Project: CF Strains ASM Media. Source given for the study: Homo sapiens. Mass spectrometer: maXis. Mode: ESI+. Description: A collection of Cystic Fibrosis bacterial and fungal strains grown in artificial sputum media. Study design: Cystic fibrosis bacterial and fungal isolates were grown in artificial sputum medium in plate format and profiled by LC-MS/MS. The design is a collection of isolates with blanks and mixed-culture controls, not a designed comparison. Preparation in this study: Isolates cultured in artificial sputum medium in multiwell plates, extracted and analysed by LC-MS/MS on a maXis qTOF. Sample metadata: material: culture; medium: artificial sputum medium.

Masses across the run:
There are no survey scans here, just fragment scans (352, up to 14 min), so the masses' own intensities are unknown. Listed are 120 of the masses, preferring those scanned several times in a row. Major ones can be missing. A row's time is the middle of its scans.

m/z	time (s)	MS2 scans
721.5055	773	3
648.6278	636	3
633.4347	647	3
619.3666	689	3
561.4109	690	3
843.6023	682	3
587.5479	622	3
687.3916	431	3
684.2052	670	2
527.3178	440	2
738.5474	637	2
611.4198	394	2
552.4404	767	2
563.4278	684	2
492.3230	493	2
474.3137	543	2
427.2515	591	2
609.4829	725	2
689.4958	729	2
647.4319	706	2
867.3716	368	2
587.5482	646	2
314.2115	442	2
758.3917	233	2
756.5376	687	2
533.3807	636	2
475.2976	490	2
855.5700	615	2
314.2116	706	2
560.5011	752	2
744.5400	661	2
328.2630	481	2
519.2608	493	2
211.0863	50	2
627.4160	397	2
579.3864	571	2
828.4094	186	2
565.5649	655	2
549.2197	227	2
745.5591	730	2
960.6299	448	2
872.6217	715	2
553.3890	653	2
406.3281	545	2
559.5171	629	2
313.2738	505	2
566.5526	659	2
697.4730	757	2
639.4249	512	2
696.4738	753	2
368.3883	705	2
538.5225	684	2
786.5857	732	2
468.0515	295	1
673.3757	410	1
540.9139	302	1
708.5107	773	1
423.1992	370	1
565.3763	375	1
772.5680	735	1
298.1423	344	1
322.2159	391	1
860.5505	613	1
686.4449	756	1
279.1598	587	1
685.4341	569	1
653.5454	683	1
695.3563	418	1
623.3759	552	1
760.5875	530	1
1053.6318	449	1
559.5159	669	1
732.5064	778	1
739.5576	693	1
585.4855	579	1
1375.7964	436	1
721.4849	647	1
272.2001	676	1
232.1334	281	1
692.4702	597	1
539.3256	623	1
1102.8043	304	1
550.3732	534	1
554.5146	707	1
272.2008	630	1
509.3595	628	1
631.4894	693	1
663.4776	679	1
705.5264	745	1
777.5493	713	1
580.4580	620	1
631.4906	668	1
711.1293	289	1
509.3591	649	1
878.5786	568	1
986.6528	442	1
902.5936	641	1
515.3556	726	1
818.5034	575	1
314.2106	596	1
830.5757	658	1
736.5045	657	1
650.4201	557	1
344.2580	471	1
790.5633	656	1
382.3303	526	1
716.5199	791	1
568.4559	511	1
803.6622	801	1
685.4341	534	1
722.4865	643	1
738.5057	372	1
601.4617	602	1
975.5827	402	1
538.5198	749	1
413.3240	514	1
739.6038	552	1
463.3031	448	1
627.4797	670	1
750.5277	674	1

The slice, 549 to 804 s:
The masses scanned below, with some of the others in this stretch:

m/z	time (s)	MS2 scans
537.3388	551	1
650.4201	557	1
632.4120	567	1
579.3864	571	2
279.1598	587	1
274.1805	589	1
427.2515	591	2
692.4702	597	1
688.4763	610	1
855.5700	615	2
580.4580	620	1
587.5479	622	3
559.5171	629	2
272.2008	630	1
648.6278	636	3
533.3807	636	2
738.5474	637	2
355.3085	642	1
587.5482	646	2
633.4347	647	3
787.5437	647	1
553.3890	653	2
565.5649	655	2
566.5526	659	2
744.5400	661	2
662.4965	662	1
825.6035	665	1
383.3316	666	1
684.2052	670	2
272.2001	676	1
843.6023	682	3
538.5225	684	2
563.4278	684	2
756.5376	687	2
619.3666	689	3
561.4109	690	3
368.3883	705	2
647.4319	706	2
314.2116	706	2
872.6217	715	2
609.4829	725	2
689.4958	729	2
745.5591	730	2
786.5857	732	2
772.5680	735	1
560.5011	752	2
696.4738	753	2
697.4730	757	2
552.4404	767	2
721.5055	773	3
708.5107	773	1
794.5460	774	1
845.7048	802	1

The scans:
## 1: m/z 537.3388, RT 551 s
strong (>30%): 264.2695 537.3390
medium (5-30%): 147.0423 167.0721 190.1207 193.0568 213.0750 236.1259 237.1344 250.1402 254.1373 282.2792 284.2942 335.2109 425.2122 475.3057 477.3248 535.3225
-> Ion formula probably C28H50NaO8+. The call may need more than this one scan.

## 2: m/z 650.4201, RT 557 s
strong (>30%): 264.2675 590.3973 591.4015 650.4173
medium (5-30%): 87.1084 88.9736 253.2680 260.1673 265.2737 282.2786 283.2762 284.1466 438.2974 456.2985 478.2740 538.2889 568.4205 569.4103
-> Neutral losses: C2H4O2 to 590.3973.

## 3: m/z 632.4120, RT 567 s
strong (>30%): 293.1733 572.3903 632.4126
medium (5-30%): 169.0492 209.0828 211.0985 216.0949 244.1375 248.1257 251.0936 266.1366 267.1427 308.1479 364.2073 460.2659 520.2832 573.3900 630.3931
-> Neutral losses: C2H4O2 to 572.3903.

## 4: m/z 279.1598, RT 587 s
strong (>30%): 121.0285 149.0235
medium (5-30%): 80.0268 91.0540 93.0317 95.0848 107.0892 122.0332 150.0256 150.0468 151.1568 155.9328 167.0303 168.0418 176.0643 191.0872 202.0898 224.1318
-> Peaks explained: 191.0872 C15H11+, 149.0235 C8H5O3+, 121.0285 C7H5O2+, 95.0848 C7H11+, 91.0540 C7H7+. Ion C16H23O4+, likely [M+H]+ of C16H22O4; structure open. Confidence 0.84. Likely class: Benzene and substituted derivatives.

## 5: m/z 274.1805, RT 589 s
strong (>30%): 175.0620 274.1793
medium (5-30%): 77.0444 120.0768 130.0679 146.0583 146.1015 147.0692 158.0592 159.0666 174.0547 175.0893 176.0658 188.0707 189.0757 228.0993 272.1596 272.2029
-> Ion C17H24NO2+, likely [M+H]+ of C17H23NO2; structure open. This scan alone may not settle the call. Confidence 0.85.
Ranked candidates for C17H23NO2 [M+H]+:
- 3-hydroxy-2-octyl-1H-quinolin-4-one, CCCCCCCCc1nc2ccccc2c(O)c1O (in silico), p=0.10
- 1-hydroxy-2-octylquinolin-4-one, CCCCCCCCc1cc(=O)c2ccccc2n1O, p=0.08
- not listed, p=0.82

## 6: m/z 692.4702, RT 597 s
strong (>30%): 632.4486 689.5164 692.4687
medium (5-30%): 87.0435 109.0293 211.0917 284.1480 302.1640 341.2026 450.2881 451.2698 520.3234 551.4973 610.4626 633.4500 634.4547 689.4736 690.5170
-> Neutral losses: C2H4O2 to 632.4486. Small ions: 109.0293 C6H5O2+, 87.0435 C4H7O2+.

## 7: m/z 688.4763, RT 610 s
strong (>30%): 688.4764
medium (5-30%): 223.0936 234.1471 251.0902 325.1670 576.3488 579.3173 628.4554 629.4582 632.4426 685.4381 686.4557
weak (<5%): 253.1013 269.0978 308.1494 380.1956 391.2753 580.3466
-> Neutral losses: C2H4O2 to 628.4554.

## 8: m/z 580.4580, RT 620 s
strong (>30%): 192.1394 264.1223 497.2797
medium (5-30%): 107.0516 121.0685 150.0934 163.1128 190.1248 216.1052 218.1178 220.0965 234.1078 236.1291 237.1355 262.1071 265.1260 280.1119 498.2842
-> Small ions: 163.1128 C11H15O+.

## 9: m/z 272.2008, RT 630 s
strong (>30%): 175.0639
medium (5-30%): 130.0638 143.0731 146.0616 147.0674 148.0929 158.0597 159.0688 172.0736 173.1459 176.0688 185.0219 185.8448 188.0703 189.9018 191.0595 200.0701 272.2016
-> Ion formula probably C18H26NO+. Much of the strong signal is not assigned to this ion.

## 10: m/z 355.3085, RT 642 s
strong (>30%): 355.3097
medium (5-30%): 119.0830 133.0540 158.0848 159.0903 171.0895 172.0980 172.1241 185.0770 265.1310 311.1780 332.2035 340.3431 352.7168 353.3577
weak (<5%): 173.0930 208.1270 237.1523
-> Ion formula probably C24H39N2+. This scan alone may not settle the call.

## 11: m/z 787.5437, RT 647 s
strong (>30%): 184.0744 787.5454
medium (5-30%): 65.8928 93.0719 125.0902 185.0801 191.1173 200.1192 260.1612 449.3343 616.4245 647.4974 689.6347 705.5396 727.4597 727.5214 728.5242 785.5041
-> Neutral losses: C2H4O2 to 727.5214.

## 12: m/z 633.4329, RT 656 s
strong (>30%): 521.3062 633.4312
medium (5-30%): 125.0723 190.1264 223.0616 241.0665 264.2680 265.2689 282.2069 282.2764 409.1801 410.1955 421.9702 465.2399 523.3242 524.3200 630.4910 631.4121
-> Small ions: 125.0723 C6H9N2O+.

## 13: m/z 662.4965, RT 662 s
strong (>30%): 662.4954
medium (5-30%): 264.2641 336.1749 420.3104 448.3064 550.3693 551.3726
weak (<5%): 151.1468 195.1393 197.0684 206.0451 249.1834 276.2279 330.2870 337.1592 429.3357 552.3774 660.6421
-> Ion formula probably C37H69NNaO7+. This ion alone may not settle the call. Confidence 0.70.

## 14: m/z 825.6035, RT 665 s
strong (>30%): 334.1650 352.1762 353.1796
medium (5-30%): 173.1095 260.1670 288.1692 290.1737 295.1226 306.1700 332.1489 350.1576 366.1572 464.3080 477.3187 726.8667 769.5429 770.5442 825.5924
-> Neutral losses: C4H8 to 769.5429.

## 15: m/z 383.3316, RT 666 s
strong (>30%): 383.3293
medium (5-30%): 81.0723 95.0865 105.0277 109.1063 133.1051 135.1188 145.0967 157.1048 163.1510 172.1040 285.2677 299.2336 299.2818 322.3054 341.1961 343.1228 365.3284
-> Ion formula probably C27H43O+. This scan alone may not settle the call. Much of the strong signal is not assigned to this ion.

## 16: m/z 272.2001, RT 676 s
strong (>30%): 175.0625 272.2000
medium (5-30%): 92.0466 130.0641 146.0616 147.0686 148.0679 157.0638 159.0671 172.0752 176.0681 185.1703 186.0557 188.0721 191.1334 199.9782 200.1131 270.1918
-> Unassigned.

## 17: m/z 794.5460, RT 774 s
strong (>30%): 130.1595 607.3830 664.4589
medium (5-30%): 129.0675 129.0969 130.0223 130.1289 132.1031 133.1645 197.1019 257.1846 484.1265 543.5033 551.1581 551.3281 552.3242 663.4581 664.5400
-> Small ions: 132.1031 C6H14NO2+, 130.1595 C8H20N+.

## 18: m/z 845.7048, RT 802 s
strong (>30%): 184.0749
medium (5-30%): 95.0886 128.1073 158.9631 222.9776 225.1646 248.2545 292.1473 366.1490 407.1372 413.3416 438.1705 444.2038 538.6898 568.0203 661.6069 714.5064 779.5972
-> Ion formula probably C48H98N2O7P+. This scan alone may not settle the call.

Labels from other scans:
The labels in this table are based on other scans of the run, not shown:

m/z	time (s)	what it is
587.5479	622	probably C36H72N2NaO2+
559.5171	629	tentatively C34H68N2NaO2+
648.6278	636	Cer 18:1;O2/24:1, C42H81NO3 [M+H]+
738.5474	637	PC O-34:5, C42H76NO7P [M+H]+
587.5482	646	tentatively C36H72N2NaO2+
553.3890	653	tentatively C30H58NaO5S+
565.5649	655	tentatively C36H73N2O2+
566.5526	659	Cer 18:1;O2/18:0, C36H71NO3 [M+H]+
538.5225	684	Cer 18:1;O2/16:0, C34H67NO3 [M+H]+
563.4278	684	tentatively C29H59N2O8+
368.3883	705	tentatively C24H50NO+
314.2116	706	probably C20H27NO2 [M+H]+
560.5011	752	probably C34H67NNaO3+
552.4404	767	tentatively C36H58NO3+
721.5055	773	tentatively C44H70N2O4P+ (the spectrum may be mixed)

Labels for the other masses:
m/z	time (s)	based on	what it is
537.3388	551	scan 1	tentatively C28H50NaO8+
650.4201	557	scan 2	unknown
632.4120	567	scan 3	unknown
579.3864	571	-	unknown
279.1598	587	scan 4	probably C16H22O4 [M+H]+
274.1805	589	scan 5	probably C17H23NO2 [M+H]+
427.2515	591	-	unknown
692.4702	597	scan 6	unknown
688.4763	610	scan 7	unknown
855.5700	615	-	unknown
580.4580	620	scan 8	unknown
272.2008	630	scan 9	tentatively C18H26NO+ (the spectrum may be mixed)
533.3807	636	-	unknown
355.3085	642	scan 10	tentatively C24H39N2+
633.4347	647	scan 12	unknown
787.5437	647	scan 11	unknown
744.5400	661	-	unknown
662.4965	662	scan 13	tentatively C37H69NNaO7+
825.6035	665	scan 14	unknown
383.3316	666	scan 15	tentatively C27H43O+ (the spectrum may be mixed)
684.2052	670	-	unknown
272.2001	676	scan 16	unknown
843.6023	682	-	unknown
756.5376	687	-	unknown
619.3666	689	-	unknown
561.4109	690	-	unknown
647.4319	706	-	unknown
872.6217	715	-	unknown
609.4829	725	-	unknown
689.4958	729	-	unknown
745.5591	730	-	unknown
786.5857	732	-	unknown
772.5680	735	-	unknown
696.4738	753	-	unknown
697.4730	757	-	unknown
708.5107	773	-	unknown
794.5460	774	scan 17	unknown
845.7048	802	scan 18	tentatively C48H98N2O7P+